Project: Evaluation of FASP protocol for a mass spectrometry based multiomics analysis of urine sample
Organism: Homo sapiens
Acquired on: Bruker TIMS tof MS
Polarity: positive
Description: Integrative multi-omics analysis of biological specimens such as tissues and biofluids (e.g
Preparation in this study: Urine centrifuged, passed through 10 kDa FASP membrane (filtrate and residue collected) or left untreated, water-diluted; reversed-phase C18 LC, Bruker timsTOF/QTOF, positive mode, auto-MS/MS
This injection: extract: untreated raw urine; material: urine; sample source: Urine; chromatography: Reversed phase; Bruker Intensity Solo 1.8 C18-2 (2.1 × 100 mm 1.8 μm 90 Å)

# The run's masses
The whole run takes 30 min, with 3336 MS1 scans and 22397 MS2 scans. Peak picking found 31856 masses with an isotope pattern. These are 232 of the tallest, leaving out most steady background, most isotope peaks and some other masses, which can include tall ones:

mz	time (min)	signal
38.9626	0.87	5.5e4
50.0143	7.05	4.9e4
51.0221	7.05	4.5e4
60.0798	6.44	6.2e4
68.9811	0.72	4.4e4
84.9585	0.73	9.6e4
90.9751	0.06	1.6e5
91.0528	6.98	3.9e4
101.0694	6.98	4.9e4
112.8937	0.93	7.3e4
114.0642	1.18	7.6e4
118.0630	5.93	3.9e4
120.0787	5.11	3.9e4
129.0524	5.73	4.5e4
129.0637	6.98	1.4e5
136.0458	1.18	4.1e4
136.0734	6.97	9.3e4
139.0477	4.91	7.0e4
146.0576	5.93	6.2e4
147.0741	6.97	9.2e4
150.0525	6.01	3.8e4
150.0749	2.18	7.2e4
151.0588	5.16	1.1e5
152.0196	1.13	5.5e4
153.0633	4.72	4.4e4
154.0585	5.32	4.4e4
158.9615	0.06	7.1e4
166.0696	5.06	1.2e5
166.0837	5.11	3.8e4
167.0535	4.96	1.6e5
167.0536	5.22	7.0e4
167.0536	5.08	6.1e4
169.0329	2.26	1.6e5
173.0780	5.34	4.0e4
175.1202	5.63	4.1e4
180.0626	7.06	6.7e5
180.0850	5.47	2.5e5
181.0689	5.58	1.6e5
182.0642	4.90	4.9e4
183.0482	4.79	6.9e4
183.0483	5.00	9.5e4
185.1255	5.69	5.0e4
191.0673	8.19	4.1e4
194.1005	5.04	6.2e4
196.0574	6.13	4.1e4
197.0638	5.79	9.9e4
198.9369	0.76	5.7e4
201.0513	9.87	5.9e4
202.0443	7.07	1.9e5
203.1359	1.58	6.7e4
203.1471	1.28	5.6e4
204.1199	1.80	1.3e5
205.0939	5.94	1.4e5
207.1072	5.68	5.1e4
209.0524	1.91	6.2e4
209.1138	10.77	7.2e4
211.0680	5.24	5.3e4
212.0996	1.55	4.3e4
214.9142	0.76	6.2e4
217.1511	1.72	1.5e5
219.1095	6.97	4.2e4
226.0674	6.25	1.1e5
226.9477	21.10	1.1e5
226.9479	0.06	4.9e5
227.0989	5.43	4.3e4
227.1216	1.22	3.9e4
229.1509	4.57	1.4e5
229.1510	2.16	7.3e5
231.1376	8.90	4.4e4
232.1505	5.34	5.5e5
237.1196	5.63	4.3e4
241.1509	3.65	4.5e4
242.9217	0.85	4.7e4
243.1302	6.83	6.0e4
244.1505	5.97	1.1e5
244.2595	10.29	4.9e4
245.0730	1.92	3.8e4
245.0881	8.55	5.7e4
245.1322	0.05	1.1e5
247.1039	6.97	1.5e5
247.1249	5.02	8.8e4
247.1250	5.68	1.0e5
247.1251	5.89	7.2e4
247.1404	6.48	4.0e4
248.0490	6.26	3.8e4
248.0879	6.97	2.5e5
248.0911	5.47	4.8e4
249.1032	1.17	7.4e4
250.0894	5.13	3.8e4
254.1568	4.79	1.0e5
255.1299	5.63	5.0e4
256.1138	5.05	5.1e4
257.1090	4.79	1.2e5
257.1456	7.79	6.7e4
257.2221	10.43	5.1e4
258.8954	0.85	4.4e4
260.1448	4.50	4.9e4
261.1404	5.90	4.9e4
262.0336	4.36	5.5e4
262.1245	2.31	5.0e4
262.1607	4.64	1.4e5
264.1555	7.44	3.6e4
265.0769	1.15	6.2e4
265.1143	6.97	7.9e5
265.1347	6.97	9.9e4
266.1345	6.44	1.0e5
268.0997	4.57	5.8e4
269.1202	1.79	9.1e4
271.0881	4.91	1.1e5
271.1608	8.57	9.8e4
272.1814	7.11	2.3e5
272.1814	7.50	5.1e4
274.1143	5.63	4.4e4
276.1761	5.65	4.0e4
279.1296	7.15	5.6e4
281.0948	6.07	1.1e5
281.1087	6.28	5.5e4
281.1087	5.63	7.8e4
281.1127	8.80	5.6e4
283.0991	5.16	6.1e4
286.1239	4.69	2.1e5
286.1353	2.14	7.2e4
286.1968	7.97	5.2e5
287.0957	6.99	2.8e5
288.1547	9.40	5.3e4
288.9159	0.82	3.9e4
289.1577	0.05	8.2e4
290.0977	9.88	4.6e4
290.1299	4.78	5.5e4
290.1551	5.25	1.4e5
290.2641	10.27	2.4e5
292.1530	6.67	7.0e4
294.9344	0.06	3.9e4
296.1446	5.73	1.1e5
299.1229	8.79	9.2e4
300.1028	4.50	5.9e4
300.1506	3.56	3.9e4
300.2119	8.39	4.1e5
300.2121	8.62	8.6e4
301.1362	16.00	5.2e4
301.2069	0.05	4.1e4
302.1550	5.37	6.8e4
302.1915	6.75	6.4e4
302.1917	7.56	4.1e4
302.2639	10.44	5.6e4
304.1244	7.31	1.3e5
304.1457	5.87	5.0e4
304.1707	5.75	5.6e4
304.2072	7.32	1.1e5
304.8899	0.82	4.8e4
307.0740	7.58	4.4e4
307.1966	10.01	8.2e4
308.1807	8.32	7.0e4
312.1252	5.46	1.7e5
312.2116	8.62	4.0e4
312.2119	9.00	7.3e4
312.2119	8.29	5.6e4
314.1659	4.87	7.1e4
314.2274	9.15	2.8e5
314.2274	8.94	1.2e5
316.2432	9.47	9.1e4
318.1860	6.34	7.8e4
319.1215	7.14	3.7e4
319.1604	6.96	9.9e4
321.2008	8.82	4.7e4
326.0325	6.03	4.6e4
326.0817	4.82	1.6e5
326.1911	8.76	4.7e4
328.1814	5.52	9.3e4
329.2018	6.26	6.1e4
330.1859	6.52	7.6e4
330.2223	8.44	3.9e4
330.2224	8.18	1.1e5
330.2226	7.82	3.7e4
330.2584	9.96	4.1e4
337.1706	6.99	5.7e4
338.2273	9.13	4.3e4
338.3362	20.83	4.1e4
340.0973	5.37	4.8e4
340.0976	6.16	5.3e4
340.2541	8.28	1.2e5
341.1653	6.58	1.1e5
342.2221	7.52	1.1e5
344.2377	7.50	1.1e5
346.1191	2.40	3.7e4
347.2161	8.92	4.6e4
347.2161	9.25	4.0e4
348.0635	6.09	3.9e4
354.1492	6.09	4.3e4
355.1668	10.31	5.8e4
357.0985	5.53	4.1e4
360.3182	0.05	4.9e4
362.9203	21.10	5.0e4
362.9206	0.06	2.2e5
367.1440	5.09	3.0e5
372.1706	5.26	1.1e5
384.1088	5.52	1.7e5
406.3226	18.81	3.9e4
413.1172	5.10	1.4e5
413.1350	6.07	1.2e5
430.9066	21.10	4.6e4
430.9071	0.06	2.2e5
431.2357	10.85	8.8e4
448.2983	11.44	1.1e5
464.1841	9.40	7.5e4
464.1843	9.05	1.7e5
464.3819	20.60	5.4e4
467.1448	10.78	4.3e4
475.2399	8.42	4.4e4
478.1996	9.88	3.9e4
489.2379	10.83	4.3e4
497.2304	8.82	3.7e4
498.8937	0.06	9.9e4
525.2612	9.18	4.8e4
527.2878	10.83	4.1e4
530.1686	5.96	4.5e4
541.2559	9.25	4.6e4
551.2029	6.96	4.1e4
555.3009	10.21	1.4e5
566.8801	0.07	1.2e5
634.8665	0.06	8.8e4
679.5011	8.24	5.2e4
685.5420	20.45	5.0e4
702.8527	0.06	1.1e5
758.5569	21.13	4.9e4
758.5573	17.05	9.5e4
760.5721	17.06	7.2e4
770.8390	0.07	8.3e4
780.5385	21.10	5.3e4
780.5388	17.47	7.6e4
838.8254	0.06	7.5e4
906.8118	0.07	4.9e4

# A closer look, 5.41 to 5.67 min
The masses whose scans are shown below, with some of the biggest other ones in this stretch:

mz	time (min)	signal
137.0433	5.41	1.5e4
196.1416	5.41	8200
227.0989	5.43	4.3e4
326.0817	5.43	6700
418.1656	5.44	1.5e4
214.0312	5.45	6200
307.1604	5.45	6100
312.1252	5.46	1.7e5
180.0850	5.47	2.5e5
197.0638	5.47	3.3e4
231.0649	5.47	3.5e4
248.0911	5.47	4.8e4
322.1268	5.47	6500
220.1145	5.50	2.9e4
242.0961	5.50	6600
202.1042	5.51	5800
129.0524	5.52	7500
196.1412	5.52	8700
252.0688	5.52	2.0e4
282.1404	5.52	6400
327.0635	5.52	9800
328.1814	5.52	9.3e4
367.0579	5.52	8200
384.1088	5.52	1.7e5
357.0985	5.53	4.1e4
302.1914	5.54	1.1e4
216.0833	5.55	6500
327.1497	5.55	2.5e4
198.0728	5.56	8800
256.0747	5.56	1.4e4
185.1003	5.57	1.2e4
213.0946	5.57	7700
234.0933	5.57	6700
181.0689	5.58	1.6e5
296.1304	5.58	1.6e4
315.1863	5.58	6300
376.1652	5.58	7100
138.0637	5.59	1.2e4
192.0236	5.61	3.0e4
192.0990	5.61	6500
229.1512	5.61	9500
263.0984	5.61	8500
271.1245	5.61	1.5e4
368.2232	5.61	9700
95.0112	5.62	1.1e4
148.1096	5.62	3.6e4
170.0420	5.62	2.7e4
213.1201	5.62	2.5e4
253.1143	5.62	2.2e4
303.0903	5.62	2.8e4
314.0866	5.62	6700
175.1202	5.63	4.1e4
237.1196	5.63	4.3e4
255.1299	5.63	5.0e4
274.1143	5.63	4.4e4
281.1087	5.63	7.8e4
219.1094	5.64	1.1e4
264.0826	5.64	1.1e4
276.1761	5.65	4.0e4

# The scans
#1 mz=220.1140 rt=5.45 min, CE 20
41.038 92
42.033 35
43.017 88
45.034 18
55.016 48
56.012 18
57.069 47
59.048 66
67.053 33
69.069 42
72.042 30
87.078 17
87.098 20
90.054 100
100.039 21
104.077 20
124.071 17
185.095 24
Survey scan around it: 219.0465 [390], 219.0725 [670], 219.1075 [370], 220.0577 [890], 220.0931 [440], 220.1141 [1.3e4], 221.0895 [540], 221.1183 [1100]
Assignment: C9H18NO5+; most likely C9H17NO5 as [M+H]+. No structure assigned. A better scan would help confirm this.
Structure candidates for C9H17NO5 [M+H]+, most likely first: 0.21 pantothenic acid, CC(C)(CO)C(O)C(=O)NCCC(=O)O; 0.79 other
Peaks: 41.038 = C3H5+; 42.033 = C2H4N+; 43.017 = C2H3O+; 45.034 = C2H5O+; 55.016 = C3H3O+; 56.012 = C2H2NO+; 57.069 = C4H9+; 59.048 = C3H7O+; 67.053 = C5H7+; 69.069 = C5H9+; 90.054 = C3H8NO2+; 100.039 = C4H6NO2+

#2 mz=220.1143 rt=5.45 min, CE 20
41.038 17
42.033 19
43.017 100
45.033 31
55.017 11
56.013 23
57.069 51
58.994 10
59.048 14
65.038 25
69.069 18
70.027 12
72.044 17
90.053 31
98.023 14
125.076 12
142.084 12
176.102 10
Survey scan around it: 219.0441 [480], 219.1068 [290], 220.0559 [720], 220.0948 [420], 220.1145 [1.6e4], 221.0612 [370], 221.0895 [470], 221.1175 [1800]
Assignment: C9H18NO5+; most likely C9H17NO5 as [M+H]+. No structure assigned.
Structure candidates for C9H17NO5 [M+H]+, most likely first: 0.22 pantothenic acid, CC(C)(CO)C(O)C(=O)NCCC(=O)O; 0.78 other
Peaks: 41.038 = C3H5+; 42.033 = C2H4N+; 43.017 = C2H3O+; 45.033 = C2H5O+; 55.017 = C3H3O+; 56.013 = C2H2NO+; 57.069 = C4H9+; 59.048 = C3H7O+; 65.038 = C5H5+; 69.069 = C5H9+; 70.027 = C3H4NO+; 72.044 = C3H6NO+; 90.053 = C3H8NO2+; 98.023 = C4H4NO2+; 142.084 = C7H12NO2+

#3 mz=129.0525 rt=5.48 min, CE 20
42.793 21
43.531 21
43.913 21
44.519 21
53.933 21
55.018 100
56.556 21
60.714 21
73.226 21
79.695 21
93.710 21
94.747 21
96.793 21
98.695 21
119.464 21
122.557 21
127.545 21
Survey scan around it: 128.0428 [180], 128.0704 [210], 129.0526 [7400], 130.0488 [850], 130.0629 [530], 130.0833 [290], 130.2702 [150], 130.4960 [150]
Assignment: The ion is C6H9O3+. A better scan would help confirm this. Some main peaks are unassigned, so the spectrum may be mixed.

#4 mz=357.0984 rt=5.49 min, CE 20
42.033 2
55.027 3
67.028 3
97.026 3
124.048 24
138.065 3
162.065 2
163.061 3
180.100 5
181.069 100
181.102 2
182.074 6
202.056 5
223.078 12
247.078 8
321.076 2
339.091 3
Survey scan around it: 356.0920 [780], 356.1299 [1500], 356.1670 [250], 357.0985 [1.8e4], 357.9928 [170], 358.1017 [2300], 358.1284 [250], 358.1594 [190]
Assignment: C13H17N4O8+; most likely C13H16N4O8 as [M+H]+. No structure assigned.
Peaks: 124.048 = C5H6N3O+; 180.100 = C10H14NO2+; 181.069 = C6H13O6+; 202.056 = C4H12NO8+; 247.078 = C10H15O7+

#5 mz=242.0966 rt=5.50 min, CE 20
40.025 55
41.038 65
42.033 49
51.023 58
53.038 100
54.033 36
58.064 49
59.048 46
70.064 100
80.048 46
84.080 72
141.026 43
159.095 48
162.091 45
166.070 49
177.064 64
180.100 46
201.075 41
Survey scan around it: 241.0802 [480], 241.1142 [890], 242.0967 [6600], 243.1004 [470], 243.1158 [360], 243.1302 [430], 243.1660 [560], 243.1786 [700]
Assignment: Appears at about the same time as scan 1, and together they fit one molecule, C9H17NO5, as [M+H]+ there and [M+Na]+ here. The ion is then C9H17NNaO5+.
Peaks: 41.038 = C3H5+; 42.033 = C2H4N+; 51.023 = C4H3+; 53.038 = C4H5+; 58.064 = C3H8N+; 59.048 = C3H7O+; 70.064 = C4H8N+; 80.048 = C3H7NNa+; 84.080 = C5H10N+; 166.070 = C5H12NO5+; 180.100 = C8H15NNaO2+

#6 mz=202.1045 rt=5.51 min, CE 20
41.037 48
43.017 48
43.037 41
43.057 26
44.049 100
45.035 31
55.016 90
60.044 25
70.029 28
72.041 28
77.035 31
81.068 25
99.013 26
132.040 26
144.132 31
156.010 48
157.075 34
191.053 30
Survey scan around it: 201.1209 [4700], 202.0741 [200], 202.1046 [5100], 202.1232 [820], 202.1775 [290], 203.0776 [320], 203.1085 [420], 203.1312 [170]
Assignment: Ion formula probably C9H16NO4+. A better scan would help confirm this.

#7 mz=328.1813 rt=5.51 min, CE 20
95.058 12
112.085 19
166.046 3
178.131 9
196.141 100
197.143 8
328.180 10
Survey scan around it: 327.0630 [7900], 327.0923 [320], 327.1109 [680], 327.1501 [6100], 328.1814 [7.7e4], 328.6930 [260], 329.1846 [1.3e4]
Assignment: Ion formula probably C15H26N3O5+.

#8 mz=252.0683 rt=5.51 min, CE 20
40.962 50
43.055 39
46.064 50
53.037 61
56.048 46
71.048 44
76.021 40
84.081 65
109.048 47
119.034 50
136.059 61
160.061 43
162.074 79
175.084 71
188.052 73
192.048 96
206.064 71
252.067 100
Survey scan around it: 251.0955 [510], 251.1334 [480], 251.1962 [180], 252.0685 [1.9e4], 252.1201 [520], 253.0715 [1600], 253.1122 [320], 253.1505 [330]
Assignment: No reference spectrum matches. Ranked ion formulas (unconfirmed): C6H15NNaO8+ 0.08. Mass differences fit CH2O2 to 206.064, C2H4O2 to 192.048, CH2O2 + H2O to 188.052. Fragments with one fitting formula: 84.081 C5H10N+, 56.048 C3H6N+, 46.064 C2H8N+, 43.055 C3H7+. Commonly read as 84.081 (lysine or pipecolate immonium), though other structures fit.

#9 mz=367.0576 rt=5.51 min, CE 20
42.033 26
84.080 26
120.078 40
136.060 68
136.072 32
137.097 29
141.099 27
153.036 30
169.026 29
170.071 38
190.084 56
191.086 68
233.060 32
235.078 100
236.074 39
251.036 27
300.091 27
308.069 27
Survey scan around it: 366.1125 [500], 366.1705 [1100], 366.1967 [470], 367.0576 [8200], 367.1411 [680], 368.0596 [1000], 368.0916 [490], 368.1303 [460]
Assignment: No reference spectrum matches. No confident formula. Fragments with one fitting formula: 84.080 C5H10N+, 42.033 C2H4N+. Commonly read as 84.080 (lysine or pipecolate immonium), though other structures fit.

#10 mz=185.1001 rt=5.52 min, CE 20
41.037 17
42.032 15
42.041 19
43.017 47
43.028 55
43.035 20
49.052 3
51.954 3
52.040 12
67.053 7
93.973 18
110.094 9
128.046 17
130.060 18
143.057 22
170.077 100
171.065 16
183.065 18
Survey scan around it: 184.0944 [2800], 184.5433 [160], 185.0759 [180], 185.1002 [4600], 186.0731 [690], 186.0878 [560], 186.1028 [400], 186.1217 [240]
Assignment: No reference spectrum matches. Ranked ion formulas (unconfirmed): C7H13N4O2+ 0.09. Fragments with one fitting formula: 43.017 C2H3O+, 42.032 C2H4N+, 41.037 C3H5+.

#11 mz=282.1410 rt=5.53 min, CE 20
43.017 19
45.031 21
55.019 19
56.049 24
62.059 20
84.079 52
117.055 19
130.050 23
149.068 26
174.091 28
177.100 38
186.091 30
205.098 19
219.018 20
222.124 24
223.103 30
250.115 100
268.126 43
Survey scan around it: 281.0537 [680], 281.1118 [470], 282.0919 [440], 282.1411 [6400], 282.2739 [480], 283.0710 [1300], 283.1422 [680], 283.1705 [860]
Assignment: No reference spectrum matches. No confident formula. Mass differences fit CH4O to 250.115. Fragments with one fitting formula: 84.079 C5H10N+, 62.059 C2H8NO+, 56.049 C3H6N+, 55.019 C3H3O+, 43.017 C2H3O+. Commonly read as 84.079 (lysine or pipecolate immonium), though other structures fit.

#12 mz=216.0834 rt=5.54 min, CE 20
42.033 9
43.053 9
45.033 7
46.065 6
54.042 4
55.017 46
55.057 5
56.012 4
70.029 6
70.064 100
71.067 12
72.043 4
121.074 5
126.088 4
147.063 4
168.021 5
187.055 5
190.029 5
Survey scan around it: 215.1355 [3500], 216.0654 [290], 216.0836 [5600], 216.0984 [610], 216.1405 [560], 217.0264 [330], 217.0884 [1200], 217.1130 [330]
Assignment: Ion formula probably C9H14NO5+. This ion alone may not settle the call.
Peaks: 42.033 = C2H4N+; 43.053 = C3H7+; 45.033 = C2H5O+; 46.065 = C2H8N+; 55.017 = C3H3O+; 56.012 = C2H2NO+; 70.029 = C3H4NO+; 70.064 = C4H8N+; 72.043 = C3H6NO+; 147.063 = C6H11O4+

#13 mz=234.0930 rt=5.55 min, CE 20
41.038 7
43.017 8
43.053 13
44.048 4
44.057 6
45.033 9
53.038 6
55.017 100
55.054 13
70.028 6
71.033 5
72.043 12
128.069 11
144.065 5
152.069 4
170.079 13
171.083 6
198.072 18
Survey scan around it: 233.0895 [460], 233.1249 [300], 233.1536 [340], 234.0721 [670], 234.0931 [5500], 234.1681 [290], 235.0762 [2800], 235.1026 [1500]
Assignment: C9H16NO6+; most likely C9H15NO6 as [M+H]+. No structure assigned. A better scan would help confirm this.
Peaks: 41.038 = C3H5+; 43.017 = C2H3O+; 43.053 = C3H7+; 44.048 = C2H6N+; 45.033 = C2H5O+; 53.038 = C4H5+; 55.017 = C3H3O+; 55.054 = C4H7+; 70.028 = C3H4NO+; 72.043 = C3H6NO+; 128.069 = C6H10NO2+; 144.065 = C6H10NO3+; 152.069 = C8H10NO2+; 170.079 = C8H12NO3+

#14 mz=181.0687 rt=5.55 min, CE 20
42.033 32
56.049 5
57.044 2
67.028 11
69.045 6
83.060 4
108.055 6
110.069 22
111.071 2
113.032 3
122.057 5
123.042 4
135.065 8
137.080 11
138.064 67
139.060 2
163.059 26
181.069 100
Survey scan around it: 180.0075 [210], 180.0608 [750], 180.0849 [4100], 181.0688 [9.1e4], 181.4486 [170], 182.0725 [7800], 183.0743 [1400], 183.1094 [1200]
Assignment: Likely Theobromine, Cn1cnc2c1c(=O)[nH]c(=O)n2C (C7H8N4O2, [M+H]+). Likely class: Imidazopyrimidines.
Structure candidates for C7H8N4O2 [M+H]+, most likely first: 0.86 Theobromine, Cn1cnc2c1c(=O)[nH]c(=O)n2C; 0.14 other
Peaks: 42.033 = C2H4N+; 56.049 = C3H6N+; 67.028 = C3H3N2+; 69.045 = C3H5N2+; 83.060 = C4H7N2+; 108.055 = C5H6N3+; 110.069 = C5H8N3+; 135.065 = C6H7N4+; 137.080 = C6H9N4+; 138.064 = C6H8N3O+; 163.059 = C7H7N4O+; 181.069 = C7H9N4O2+ precursor

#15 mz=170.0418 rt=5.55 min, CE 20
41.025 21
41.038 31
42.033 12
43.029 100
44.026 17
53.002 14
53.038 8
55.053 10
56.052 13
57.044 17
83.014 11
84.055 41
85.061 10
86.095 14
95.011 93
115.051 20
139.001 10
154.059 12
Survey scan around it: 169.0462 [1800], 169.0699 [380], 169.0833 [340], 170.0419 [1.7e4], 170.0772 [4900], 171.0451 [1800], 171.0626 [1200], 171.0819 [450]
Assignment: The ion is C7H8NO4+. A better scan would help confirm this.

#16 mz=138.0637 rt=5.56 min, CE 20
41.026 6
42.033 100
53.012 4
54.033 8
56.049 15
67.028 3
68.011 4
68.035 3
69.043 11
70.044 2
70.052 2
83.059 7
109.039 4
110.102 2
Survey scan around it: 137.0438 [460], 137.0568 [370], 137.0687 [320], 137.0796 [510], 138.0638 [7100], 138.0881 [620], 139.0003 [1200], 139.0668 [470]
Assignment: Comes out with scan 14, which has this ion among its fragments, so it may be a piece broken off in the ion source. Without that clue: C6H8N3O+; most likely C6H7N3O as [M+H]+. No structure assigned.
Peaks: 42.033 = C2H4N+; 54.033 = C3H4N+; 56.049 = C3H6N+; 68.011 = C3H2NO+; 69.043 = C3H5N2+; 83.059 = C4H7N2+

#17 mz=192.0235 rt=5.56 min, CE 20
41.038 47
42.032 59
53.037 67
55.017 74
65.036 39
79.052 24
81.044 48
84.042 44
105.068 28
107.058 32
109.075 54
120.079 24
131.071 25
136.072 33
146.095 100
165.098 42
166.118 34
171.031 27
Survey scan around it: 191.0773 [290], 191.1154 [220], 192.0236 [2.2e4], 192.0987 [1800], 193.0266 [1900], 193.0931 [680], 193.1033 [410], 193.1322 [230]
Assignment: Ion formula probably C7H7NNaO4+. This ion alone may not settle the call. Some main peaks are unassigned, so the spectrum may be mixed.

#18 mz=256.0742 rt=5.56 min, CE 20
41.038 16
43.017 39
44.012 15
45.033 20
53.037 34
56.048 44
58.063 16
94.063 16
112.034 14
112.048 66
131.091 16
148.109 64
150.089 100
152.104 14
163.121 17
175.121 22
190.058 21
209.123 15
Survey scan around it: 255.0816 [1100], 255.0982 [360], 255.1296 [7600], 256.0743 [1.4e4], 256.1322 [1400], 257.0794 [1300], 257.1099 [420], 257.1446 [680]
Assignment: Elutes with scan 13, and together they fit one molecule, C9H15NO6, as [M+H]+ there and [M+Na]+ here. From this scan alone: Best formula C10H13N3O3S as [M+H]+; not identified further.
Peaks: 41.038 = C3H5+; 43.017 = C2H3O+; 44.012 = CH2NO+; 45.033 = C2H5O+; 53.037 = C4H5+; 56.048 = C3H6N+; 58.063 = C3H8N+; 94.063 = C6H8N+; 112.048 = C4H6N3O+; 150.089 = C9H12NO+; 152.104 = C9H14NO+; 190.058 = C9H8N3O2+

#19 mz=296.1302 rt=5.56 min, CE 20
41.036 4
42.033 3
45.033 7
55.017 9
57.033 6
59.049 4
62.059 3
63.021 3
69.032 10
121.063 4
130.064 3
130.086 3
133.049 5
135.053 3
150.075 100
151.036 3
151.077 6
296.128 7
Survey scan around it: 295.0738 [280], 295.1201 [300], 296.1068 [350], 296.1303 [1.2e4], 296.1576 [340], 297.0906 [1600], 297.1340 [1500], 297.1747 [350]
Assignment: C12H18N5O4+; most likely C12H17N5O4 as [M+H]+. No structure assigned. A better scan would help confirm this.
Peaks: 45.033 = C2H5O+; 55.017 = C3H3O+; 57.033 = C3H5O+; 69.032 = C4H5O+; 121.063 = C8H9O+

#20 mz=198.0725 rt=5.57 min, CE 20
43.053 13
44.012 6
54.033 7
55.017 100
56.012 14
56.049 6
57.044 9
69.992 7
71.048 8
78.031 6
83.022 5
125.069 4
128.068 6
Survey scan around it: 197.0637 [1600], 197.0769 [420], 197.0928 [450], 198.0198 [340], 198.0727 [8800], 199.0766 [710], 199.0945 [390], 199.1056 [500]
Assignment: Comes out with scan 13, and the two masses fit one molecule, C9H15NO6, as [M+H]+ there and [M+H-2H2O]+ here. So this ion is probably C9H12NO4+.
Peaks: 43.053 = C3H7+; 44.012 = CH2NO+; 54.033 = C3H4N+; 55.017 = C3H3O+; 56.012 = C2H2NO+; 56.049 = C3H6N+; 69.992 = C2NO2+; 71.048 = C4H7O+

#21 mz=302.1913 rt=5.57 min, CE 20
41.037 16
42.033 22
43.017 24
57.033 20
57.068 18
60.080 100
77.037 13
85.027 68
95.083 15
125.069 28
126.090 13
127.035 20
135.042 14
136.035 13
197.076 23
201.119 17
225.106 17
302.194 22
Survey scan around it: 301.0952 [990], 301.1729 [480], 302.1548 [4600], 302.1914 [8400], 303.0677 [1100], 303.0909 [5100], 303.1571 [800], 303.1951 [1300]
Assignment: Ion formula probably C15H28NO5+. A better scan would help confirm this.
Peaks: 41.037 = C3H5+; 42.033 = C2H4N+; 43.017 = C2H3O+; 57.033 = C3H5O+; 57.068 = C4H9+; 60.080 = C3H10N+; 77.037 = C6H5+; 85.027 = C4H5O2+; 126.090 = C7H12NO+; 135.042 = C8H7O2+; 302.194 = C15H28NO5+ precursor

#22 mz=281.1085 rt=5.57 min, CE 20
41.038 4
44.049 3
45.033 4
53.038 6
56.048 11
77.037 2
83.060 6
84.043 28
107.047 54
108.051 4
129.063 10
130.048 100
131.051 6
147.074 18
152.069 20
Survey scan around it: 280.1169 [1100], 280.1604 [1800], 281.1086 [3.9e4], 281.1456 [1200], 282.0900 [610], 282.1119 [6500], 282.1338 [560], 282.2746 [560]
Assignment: C13H17N2O5+; most likely C13H16N2O5 as [M+H]+. No structure assigned. Likely class: Carboxylic acids and derivatives.
Structure candidates for C13H16N2O5 [M+H]+, most likely first: 0.21 NC(=O)CCC(NC(=O)Cc1ccc(O)cc1)C(=O)O (in silico); 0.08 3-hydroxyphenylacetoylglutamine, NC(=O)CCC(NC(=O)Cc1cccc(O)c1)C(=O)O; 0.71 other
Peaks: 53.038 = C4H5+; 56.048 = C3H6N+; 83.060 = C4H7N2+; 84.043 = C4H6NO+; 107.047 = C7H7O+; 130.048 = C5H8NO3+; 147.074 = C5H11N2O3+; 152.069 = C8H10NO2+

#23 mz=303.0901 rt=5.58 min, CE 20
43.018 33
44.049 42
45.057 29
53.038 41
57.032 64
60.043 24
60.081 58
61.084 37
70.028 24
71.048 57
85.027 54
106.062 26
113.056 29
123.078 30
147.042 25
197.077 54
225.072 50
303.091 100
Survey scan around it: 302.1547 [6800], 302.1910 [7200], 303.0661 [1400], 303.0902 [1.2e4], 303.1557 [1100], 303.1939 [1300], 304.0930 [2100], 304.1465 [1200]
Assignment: Appears at about the same time as scan 22, and together they fit one molecule, C13H16N2O5, as [M+H]+ there and [M+Na]+ here. That would make the ion C13H16N2NaO5+.
Peaks: 43.018 = C2H3O+; 44.049 = C2H6N+; 53.038 = C4H5+; 57.032 = C3H5O+; 60.043 = C2H6NO+; 60.081 = C3H10N+; 70.028 = C3H4NO+; 71.048 = C4H7O+; 106.062 = C5H9NNa+; 113.056 = C4H10NaO2+; 123.078 = C6H12NaO+; 303.091 = C13H16N2NaO5+ precursor

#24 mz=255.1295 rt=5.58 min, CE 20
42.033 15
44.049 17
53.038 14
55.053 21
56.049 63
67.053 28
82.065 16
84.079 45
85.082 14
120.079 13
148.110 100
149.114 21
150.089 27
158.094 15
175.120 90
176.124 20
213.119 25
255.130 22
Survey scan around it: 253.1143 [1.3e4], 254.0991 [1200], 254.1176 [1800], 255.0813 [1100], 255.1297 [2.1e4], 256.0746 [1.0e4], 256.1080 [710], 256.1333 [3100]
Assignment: Ion formula probably C12H19N2O4+. This ion alone may not settle the call.
Peaks: 42.033 = C2H4N+; 44.049 = C2H6N+; 53.038 = C4H5+; 55.053 = C4H7+; 56.049 = C3H6N+; 67.053 = C5H7+; 82.065 = C5H8N+; 84.079 = C5H10N+; 120.079 = C8H10N+; 148.110 = C10H14N+; 150.089 = C9H12NO+; 175.120 = C11H15N2+; 255.130 = C12H19N2O4+ precursor

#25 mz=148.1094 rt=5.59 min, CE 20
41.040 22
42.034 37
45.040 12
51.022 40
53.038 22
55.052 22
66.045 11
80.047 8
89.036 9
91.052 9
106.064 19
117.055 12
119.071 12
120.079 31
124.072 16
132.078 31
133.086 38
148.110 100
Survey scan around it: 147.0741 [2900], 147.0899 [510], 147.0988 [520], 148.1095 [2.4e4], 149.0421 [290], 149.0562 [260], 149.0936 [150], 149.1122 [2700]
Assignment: Elutes with scan 24, which has this ion among its fragments, so it may be a piece formed before the scan. From this scan alone: The ion is C10H14N+. A better scan would help confirm this.
Structure candidates for C10H13N [M+H]+, most likely first: 0.15 N-methyl-1,2,3,4-tetrahydroquinoline, CN1CCCc2ccccc21; 0.11 4-azapentacyclo[5.4.0.02,6.03,10.05,9]undecane, C1C2C3CC4C1C1C2NC3C41; 0.07 3,7-dimethylocta-2,4,6-trienenitrile, CC(C)=CC=CC(C)=CC#N; 0.67 other
Peaks: 41.040 = C3H5+; 42.034 = C2H4N+; 51.022 = C4H3+; 53.038 = C4H5+; 55.052 = C4H7+; 80.047 = C5H6N+; 91.052 = C7H7+; 106.064 = C7H8N+; 120.079 = C8H10N+; 132.078 = C9H10N+; 148.110 = C10H14N+ precursor

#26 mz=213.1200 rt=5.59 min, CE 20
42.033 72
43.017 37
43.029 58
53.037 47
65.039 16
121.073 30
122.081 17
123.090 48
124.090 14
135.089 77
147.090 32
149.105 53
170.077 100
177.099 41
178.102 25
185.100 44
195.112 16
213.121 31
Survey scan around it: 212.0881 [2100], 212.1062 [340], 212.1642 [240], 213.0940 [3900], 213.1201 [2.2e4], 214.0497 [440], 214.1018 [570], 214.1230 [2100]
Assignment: C10H17N2O3+; most likely C10H16N2O3 as [M+H]+. No structure assigned.
Peaks: 42.033 = C2H4N+; 43.017 = C2H3O+; 53.037 = C4H5+; 65.039 = C5H5+; 122.081 = C4H12NO3+; 123.090 = C7H11N2+; 135.089 = C8H11N2+; 147.090 = C9H11N2+; 149.105 = C9H13N2+; 177.099 = C10H13N2O+; 195.112 = C10H15N2O2+; 213.121 = C10H17N2O3+ precursor

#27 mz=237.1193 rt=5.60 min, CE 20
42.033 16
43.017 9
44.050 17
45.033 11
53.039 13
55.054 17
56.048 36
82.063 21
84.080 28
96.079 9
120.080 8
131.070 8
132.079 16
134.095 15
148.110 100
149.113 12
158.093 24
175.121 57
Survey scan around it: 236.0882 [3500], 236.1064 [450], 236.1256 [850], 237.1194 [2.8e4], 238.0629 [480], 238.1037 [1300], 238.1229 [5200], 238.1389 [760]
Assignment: The ion is C12H17N2O3+. A better scan would help confirm this.
Structure candidates for C12H18N2O4 [M+H-H2O]+, most likely first: 0.20 pyrraline, NC(CCCCn1c(C=O)ccc1CO)C(=O)O; 0.80 other
Peaks: 42.033 = C2H4N+; 43.017 = C2H3O+; 44.050 = C2H6N+; 45.033 = C2H5O+; 53.039 = C4H5+; 55.054 = C4H7+; 56.048 = C3H6N+; 82.063 = C5H8N+; 84.080 = C5H10N+; 96.079 = C6H10N+; 120.080 = C8H10N+; 131.070 = C6H11O3+; 132.079 = C9H10N+; 134.095 = C9H12N+; 148.110 = C10H14N+; 175.121 = C11H15N2+

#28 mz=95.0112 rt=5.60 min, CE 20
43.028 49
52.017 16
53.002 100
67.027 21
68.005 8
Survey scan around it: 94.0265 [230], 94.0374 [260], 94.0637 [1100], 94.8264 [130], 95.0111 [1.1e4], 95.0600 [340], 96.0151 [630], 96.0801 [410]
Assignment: Appears at about the same time as scan 15, which has this ion among its fragments, so it may be a piece broken off in the ion source. Without that clue: The ion is C5H3O2+. Possibly formed in the source.
Peaks: 53.002 = C3HO+

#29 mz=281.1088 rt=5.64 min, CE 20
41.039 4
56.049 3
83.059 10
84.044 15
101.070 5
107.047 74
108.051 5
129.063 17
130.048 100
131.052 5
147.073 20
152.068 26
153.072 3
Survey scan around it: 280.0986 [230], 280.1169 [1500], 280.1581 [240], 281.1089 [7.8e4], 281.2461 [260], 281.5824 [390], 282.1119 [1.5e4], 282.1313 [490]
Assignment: C13H17N2O5+; most likely C13H16N2O5 as [M+H]+. No structure assigned. Likely class: Carboxylic acids and derivatives.
Structure candidates for C13H16N2O5 [M+H]+, most likely first: 0.21 NC(=O)CCC(NC(=O)Cc1ccc(O)cc1)C(=O)O (in silico); 0.08 3-hydroxyphenylacetoylglutamine, NC(=O)CCC(NC(=O)Cc1cccc(O)c1)C(=O)O; 0.71 other
Peaks: 41.039 = C3H5+; 83.059 = C4H7N2+; 84.044 = C4H6NO+; 101.070 = C4H9N2O+; 107.047 = C7H7O+; 130.048 = C5H8NO3+

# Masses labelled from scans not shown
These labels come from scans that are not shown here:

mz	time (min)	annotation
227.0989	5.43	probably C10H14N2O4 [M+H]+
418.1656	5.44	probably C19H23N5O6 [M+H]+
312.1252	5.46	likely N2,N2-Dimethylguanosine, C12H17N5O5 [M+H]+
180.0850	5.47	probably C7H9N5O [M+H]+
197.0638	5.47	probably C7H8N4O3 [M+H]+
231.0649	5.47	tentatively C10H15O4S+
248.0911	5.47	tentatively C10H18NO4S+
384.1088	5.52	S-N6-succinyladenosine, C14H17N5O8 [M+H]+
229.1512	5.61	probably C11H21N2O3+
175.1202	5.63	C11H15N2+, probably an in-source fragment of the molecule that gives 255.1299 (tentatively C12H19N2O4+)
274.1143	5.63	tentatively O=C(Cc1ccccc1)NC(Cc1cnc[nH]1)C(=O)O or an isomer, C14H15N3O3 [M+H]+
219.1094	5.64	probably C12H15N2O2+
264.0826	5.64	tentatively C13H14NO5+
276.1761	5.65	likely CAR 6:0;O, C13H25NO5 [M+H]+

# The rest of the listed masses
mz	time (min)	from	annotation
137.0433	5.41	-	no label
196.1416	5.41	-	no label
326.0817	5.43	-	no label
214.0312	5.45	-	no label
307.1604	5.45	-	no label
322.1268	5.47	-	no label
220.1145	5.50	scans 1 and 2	probably C9H17NO5 [M+H]+
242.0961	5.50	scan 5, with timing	probably [M+Na]+ of the molecule that gives 220.1145 (C9H17NO5)
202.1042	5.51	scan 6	tentatively C9H16NO4+
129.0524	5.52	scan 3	probably C6H9O3+ (the spectrum may be mixed)
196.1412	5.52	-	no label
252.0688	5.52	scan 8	no label
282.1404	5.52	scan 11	no label
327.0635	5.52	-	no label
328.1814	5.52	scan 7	tentatively C15H26N3O5+
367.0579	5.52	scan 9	no label
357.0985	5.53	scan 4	probably C13H16N4O8 [M+H]+
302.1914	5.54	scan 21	tentatively C15H28NO5+
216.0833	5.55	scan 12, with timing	probably [M+H-H2O]+ of the molecule that gives 234.0933 (C9H15NO6)
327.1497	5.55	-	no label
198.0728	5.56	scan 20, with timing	probably [M+H-2H2O]+ of the molecule that gives 234.0933 (C9H15NO6)
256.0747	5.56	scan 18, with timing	probably C10H13N3O3S [M+H]+, though it may just be [M+Na]+ of the molecule that gives 234.0933 (C9H15NO6)
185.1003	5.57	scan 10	no label
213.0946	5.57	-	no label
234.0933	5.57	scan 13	probably C9H15NO6 [M+H]+
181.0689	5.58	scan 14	likely Theobromine, C7H8N4O2 [M+H]+
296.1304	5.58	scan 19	probably C12H17N5O4 [M+H]+
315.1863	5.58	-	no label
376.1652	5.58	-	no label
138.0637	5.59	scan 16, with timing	C6H8N3O+, probably an in-source fragment of the molecule that gives 181.0689 (likely Theobromine)
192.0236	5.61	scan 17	tentatively C7H7NNaO4+ (the spectrum may be mixed)
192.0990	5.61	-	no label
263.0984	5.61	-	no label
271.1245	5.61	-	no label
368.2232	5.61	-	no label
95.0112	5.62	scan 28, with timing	C5H3O2+, probably an in-source fragment of the molecule that gives 170.0420 (C7H8NO4+)
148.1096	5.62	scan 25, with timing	C10H14N+, probably an in-source fragment of the molecule that gives 255.1299 (tentatively C12H19N2O4+)
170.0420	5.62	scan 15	probably C7H8NO4+
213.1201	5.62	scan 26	probably C10H16N2O3 [M+H]+
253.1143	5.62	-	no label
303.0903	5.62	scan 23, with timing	probably [M+Na]+ of the molecule that gives 281.1087 (C13H16N2O5)
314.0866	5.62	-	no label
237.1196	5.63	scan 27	probably C12H17N2O3+
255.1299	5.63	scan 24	tentatively C12H19N2O4+
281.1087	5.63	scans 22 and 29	probably C13H16N2O5 [M+H]+

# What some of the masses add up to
- At 5.50 min, 2 masses probably come from one molecule, C9H17NO5: 220.1145 [M+H]+ and 242.0961 [M+Na]+.
- At 5.57 min, 3 masses probably come from one molecule, C9H15NO6: 234.0933 [M+H]+, 216.0833 [M+H-H2O]+ and 198.0728 [M+H-2H2O]+.
- At 5.58 min, 2 masses probably come from one molecule, likely Theobromine (C7H8N4O2): 181.0689 [M+H]+ and 138.0637 fragment.
- At 5.63 min, 2 masses probably come from one molecule, C13H16N2O5: 281.1087 [M+H]+ and 303.0903 [M+Na]+.